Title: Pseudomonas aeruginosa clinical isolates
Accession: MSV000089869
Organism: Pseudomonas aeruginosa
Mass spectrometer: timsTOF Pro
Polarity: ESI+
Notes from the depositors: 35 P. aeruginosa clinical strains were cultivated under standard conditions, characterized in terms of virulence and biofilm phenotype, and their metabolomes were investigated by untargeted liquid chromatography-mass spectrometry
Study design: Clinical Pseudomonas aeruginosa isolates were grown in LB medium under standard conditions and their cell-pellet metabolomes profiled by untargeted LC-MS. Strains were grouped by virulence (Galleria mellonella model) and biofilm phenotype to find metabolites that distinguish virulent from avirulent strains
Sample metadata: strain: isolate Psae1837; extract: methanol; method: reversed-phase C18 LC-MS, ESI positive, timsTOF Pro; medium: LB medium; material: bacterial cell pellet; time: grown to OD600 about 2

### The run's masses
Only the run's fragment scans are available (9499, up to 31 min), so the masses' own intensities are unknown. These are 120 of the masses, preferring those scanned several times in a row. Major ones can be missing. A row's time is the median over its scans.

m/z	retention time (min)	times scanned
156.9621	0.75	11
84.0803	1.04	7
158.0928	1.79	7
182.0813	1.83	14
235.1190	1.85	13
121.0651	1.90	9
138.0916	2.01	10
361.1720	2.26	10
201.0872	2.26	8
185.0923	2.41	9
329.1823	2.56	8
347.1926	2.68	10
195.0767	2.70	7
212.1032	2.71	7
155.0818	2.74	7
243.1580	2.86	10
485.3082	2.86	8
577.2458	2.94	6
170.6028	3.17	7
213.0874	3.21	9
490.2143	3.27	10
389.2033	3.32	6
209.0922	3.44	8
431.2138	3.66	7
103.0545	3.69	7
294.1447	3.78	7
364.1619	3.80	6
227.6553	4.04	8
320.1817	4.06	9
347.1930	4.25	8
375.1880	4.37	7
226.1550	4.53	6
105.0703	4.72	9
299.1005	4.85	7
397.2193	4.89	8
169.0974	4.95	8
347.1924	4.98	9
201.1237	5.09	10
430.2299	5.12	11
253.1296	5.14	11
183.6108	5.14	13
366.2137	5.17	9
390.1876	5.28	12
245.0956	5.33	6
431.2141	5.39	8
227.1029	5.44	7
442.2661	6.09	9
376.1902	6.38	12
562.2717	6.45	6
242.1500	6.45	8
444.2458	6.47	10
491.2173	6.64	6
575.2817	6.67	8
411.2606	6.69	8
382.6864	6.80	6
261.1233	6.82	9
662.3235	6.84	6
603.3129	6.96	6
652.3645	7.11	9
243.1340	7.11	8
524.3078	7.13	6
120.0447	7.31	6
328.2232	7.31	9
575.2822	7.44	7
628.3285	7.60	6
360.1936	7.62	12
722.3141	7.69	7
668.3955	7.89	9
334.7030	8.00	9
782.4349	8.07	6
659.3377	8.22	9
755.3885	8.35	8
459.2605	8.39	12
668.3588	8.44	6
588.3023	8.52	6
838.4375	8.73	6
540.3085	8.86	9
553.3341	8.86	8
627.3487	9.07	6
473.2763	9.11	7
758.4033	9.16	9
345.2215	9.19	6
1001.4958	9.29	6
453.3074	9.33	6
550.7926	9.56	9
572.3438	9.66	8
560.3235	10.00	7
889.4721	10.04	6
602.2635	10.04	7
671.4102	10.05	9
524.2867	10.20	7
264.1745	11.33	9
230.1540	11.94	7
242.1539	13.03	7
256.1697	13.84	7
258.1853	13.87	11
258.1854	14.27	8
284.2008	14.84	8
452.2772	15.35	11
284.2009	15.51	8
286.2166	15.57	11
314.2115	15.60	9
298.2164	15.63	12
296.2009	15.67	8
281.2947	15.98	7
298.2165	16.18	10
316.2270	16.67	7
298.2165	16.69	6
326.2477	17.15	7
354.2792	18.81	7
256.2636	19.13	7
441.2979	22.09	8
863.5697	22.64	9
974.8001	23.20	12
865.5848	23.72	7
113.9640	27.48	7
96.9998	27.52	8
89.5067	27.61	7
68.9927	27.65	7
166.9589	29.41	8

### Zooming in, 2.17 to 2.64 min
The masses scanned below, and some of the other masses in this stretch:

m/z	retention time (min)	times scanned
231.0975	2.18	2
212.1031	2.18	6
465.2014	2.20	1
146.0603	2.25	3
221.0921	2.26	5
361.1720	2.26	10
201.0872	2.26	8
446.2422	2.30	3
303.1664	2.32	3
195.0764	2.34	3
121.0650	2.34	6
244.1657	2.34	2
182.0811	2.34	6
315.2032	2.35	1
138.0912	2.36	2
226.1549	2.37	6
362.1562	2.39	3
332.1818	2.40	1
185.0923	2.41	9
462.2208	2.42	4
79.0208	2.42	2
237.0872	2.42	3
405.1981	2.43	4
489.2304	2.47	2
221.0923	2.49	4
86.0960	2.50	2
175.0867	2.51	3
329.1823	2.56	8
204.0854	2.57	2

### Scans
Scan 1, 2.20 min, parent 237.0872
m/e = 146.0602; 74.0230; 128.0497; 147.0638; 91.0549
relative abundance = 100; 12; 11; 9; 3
Assigned ions: 146.0602 C9H8NO+, 74.0230 C2H4NO2+. The ion is C11H13N2O4+. (p = 0.99)

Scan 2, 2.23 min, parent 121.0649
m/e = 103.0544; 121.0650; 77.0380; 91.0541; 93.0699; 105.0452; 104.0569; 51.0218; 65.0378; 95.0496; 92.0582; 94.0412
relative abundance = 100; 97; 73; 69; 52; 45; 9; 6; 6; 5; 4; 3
Peaks explained: 103.0544 C8H7+, 77.0380 C6H5+. The ion is C8H9O+. (p = 1.00)

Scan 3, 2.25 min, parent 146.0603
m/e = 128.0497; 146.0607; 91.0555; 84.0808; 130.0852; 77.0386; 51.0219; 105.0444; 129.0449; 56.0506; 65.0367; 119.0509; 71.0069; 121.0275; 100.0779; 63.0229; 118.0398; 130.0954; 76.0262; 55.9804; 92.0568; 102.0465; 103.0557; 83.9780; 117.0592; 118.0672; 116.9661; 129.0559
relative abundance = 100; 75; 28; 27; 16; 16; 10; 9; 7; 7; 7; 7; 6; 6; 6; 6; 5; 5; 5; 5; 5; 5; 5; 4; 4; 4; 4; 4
Neutral losses: H2O to 128.0497. The ion is C9H8NO+. A better scan would help confirm this. (p = 0.98)

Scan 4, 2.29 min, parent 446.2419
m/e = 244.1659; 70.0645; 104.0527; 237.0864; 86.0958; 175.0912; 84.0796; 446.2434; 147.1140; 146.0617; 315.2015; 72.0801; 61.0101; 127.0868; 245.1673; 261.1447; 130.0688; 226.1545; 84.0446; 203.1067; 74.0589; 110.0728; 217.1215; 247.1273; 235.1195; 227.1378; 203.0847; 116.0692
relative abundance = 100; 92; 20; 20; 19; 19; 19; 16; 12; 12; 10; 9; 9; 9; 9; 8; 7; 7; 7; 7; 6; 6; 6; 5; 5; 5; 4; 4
Peaks explained: 244.1659 C11H22N3O3+, 70.0645 C4H8N+. Likely formula C19H35N5O5S ([M+H]+, ion C19H36N5O5S+). (p = 0.97).
Possible structures for C19H35N5O5S [M+H]+ (probability):
- 0.13 CSCCC(N)C(=O)NC(C)C(=O)N1CCCC1C(=O)NC(CCCCN)C(=O)O (in silico)
- 0.87 not listed

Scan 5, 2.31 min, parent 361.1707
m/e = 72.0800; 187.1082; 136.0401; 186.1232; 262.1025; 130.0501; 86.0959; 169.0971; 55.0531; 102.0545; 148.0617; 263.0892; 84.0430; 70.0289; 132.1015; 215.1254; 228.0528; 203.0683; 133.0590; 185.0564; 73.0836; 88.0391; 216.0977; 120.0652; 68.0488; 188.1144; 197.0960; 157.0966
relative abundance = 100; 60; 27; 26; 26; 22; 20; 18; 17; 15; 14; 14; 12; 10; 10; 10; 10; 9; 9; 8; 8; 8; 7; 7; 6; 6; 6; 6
Assigned product ions: 187.1082 C8H15N2O3+, 186.1232 C8H16N3O2+, 136.0401 C7H6NO2+, 130.0501 C5H8NO3+, 86.0959 C5H12N+, 72.0800 C4H10N+. Likely formula C14H24N4O7 ([M+H]+, ion C14H25N4O7+). (p = 0.96).
Possible structures for C14H24N4O7 [M+H]+ (probability):
- 0.49 Val-Asn-Glu, CC(C)C(N)C(=O)NC(CC(N)=O)C(=O)NC(CCC(=O)O)C(=O)O
- 0.51 not listed

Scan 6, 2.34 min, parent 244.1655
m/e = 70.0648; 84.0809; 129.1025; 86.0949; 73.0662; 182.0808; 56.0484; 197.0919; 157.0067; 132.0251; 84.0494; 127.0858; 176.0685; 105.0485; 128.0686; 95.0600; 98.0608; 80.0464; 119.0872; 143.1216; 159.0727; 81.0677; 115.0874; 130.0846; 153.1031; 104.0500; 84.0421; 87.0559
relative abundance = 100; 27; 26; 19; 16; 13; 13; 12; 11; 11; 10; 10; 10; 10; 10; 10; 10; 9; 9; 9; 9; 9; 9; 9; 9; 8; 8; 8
Assigned ions: 129.1025 C6H13N2O+, 84.0809 C5H10N+, 70.0648 C4H8N+. Ion formula probably C11H22N3O3+. May be an in-source fragment. (p = 0.81)

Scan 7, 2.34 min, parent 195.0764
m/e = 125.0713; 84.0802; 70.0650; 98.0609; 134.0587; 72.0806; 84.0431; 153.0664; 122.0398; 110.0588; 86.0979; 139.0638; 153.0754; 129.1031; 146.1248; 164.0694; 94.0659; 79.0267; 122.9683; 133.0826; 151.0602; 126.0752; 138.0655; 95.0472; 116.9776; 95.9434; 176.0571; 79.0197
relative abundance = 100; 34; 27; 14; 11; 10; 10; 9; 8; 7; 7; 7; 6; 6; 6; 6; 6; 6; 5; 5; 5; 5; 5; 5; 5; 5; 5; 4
Fragment formulas: 153.0664 C7H9N2O2+, 125.0713 C6H9N2O+, 98.0609 C5H8NO+, 70.0650 C4H8N+. Likely formula C9H10N2O3 ([M+H]+, ion C9H11N2O3+). (p = 0.83)

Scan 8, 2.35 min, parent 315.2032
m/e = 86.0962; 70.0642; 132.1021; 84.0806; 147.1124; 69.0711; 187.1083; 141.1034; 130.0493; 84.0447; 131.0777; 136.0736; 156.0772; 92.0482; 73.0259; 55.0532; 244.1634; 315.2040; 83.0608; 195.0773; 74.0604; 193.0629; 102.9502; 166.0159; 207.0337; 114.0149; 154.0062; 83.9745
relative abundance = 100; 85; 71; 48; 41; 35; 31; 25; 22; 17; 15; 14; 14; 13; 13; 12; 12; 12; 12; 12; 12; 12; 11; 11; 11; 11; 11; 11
Likely formula C14H26N4O4 ([M+H]+, ion C14H27N4O4+). A better scan would help confirm this. (p = 0.75).
Possible structures for C14H26N4O4 [M+H]+ (probability):
- 0.17 prolylalanyllysine, CC(NC(=O)C1CCCN1)C(=O)NC(CCCCN)C(=O)O
- 0.13 Pro-Lys-Ala, CC(NC(=O)C(CCCCN)NC(=O)C1CCCN1)C(=O)O
- 0.08 alanylprolyllysine, CC(N)C(=O)N1CCCC1C(=O)NC(CCCCN)C(=O)O
- 0.04 Lys-Pro-Ala, CC(NC(=O)C1CCCN1C(=O)C(N)CCCCN)C(=O)O
- 0.58 not listed

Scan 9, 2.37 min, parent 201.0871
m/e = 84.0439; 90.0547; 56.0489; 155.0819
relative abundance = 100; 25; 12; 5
Assigned ions: 90.0547 C3H8NO2+, 84.0439 C4H6NO+, 56.0489 C3H6N+. The ion is C8H13N2O4+. (p = 1.00).
Possible structures (probability):
- 0.39 2-[[(2S)-5-oxopyrrolidine-2-carbonyl]amino]propanoic acid, CC(NC(=O)C1CCC(=O)N1)C(=O)O as [M+H]+
- 0.10 r-glutamyl alanine, CC(NC(=O)C(N)CCC(=O)O)C(=O)O as [M+H-H2O]+
- 0.51 not listed

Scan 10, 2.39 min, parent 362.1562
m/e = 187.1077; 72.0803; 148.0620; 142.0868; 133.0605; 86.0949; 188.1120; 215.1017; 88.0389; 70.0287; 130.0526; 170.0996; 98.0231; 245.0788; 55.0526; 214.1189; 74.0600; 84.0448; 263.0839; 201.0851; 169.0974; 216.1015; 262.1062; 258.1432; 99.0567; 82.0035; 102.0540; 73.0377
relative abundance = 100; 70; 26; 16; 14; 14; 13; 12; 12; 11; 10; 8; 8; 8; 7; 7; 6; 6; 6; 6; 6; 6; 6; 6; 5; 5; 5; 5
Assigned ions: 187.1077 C8H15N2O3+, 142.0868 C7H12NO2+, 72.0803 C4H10N+. [M+H]+ of C14H23N3O8; a weak lead is Asp-Val-Glu, CC(C)C(NC(=O)C(N)CC(=O)O)C(=O)NC(CCC(=O)O)C(=O)O or something close to it. (p = 0.52).
Possible structures for C14H23N3O8 [M+H]+ (probability):
- 0.42 Asp-Val-Glu, CC(C)C(NC(=O)C(N)CC(=O)O)C(=O)NC(CCC(=O)O)C(=O)O
- 0.07 Val-Asp-Glu, CC(C)C(N)C(=O)NC(CC(=O)O)C(=O)NC(CCC(=O)O)C(=O)O
- 0.51 not listed

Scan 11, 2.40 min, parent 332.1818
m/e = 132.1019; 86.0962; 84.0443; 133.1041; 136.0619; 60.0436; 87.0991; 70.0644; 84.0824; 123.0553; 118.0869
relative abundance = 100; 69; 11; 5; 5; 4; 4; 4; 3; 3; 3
Assigned ions: 132.1019 C6H14NO2+, 86.0962 C5H12N+, 84.0443 C4H6NO+. Likely formula C14H25N3O6 ([M+H]+, ion C14H26N3O6+). (p = 0.93).
Possible structures for C14H25N3O6 [M+H]+ (probability):
- 0.06 Glu-Ala-Ile, CCC(C)C(NC(=O)C(C)NC(=O)C(N)CCC(=O)O)C(=O)O
- 0.05 Ala-Glu-Ile, CCC(C)C(NC(=O)C(CCC(=O)O)NC(=O)C(C)N)C(=O)O
- 0.89 not listed

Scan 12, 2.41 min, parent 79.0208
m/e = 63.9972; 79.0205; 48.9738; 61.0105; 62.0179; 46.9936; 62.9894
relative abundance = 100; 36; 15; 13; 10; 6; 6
Neutral losses: H2O to 61.0105. Fragment formulas: 62.9894 CH3OS+, 61.0105 C2H5S+, 48.9738 HOS+. [M+H]+ of C2H6OS, probably Dimethyl sulfoxide, C[S+](C)[O-]. (p = 0.78).
Possible structures for C2H6OS [M+H]+ (probability):
- 0.78 Dimethyl sulfoxide, C[S+](C)[O-]
- 0.22 not listed

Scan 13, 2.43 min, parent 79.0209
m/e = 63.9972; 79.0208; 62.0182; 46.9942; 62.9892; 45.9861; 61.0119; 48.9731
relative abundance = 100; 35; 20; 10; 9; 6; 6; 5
Neutral losses: CH4O to 46.9942. Fragment formulas: 62.9892 CH3OS+, 46.9942 CH3S+. [M+H]+ of C2H6OS, probably Dimethyl sulfoxide, C[S+](C)[O-]. (p = 0.78).
Possible structures for C2H6OS [M+H]+ (probability):
- 0.78 Dimethyl sulfoxide, C[S+](C)[O-]
- 0.22 not listed

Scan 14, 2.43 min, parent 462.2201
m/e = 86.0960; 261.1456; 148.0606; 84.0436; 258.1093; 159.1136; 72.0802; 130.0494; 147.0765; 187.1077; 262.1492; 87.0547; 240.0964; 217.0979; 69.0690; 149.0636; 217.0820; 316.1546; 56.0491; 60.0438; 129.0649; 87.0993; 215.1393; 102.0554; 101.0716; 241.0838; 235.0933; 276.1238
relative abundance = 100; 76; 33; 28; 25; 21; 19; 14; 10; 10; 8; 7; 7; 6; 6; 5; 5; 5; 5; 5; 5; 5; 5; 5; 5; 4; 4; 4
Likely formula C18H31N5O9 ([M+H]+, ion C18H32N5O9+). A better scan would help confirm this. (p = 0.92).
Possible structures for C18H31N5O9 [M+H]+ (probability):
- 0.11 CC(C)C(NC(=O)C(N)CO)C(=O)NC(CCC(=O)O)C(=O)NC(CCC(N)=O)C(=O)O (in silico)
- 0.89 not listed

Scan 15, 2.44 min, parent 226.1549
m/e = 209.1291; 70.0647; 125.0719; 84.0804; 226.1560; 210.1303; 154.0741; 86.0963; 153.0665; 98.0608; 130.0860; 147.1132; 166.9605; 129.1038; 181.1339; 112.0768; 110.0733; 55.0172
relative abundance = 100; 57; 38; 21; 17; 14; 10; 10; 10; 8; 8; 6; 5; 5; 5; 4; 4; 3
Neutral losses: NH3 to 209.1291. Peaks explained: 209.1291 C11H17N2O2+, 153.0665 C7H9N2O2+, 125.0719 C6H9N2O+, 86.0963 C5H12N+, 84.0804 C5H10N+, 70.0647 C4H8N+. Likely formula C11H19N3O2 ([M+H]+, ion C11H20N3O2+). (p = 0.80)

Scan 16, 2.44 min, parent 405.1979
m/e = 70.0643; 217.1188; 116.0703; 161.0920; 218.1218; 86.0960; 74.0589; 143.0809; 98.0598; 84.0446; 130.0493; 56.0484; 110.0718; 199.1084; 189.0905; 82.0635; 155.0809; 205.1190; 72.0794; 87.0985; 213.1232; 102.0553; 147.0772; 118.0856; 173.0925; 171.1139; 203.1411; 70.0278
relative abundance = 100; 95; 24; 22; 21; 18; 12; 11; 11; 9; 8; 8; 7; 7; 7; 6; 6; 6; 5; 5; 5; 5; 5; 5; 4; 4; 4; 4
Assigned ions: 217.1188 C9H17N2O4+, 116.0703 C5H10NO2+, 70.0643 C4H8N+. Likely formula C16H28N4O8 ([M+H]+, ion C16H29N4O8+). (p = 0.95).
Possible structures for C16H28N4O8 [M+H]+ (probability):
- 0.18 CC(O)C(NC(=O)C1CCCN1C(=O)C(NC(=O)C(N)CO)C(C)O)C(=O)O (in silico)
- 0.82 not listed

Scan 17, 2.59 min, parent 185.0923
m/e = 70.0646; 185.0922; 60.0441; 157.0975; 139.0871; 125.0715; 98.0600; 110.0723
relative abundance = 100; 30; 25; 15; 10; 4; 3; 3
Fragment formulas: 157.0975 C7H13N2O2+, 139.0871 C7H11N2O+, 70.0646 C4H8N+, 60.0441 C2H6NO+. The ion is C8H13N2O3+. (p = 1.00).
Possible structures for C8H12N2O3 [M+H]+ (probability):
- 0.47 O=C1NC(CO)C(=O)N2CCCC12
- 0.53 not listed

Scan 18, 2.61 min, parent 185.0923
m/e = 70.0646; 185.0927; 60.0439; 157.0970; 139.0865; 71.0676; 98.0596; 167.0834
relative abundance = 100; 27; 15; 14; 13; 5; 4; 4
The ion is C8H13N2O3+. (p = 1.00).
Possible structures for C8H12N2O3 [M+H]+ (probability):
- 0.47 O=C1NC(CO)C(=O)N2CCCC12
- 0.53 not listed

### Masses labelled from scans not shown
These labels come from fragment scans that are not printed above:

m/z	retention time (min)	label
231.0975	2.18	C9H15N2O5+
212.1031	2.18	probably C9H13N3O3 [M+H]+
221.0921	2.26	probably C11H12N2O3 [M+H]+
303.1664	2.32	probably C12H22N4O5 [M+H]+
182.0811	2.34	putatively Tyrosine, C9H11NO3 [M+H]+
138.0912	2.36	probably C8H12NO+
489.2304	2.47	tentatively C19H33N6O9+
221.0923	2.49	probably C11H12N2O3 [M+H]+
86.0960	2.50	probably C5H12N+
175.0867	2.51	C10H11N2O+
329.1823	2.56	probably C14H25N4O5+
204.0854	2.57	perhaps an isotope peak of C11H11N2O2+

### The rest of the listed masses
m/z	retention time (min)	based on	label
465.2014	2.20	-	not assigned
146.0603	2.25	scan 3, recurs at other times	probably C9H8NO+ (perhaps background, or a peak's tail)
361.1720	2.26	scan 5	probably C14H24N4O7 [M+H]+
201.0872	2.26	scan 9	C8H13N2O4+
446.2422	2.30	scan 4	probably C19H35N5O5S [M+H]+
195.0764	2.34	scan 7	probably C9H10N2O3 [M+H]+
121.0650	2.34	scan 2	C8H9O+
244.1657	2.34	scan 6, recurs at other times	tentatively C11H22N3O3+ (perhaps background, or a peak's tail)
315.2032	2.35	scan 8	probably C14H26N4O4 [M+H]+
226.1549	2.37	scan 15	probably C11H19N3O2 [M+H]+
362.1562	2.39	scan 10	tentatively Asp-Val-Glu or an isomer, C14H23N3O8 [M+H]+
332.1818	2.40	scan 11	probably C14H25N3O6 [M+H]+
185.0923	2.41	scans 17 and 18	C8H13N2O3+
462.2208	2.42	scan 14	probably C18H31N5O9 [M+H]+
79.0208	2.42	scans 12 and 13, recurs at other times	likely Dimethyl sulfoxide, C2H6OS [M+H]+, usually a lab contaminant (perhaps background, or a peak's tail)
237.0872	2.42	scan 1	C11H13N2O4+
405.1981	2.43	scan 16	probably C16H28N4O8 [M+H]+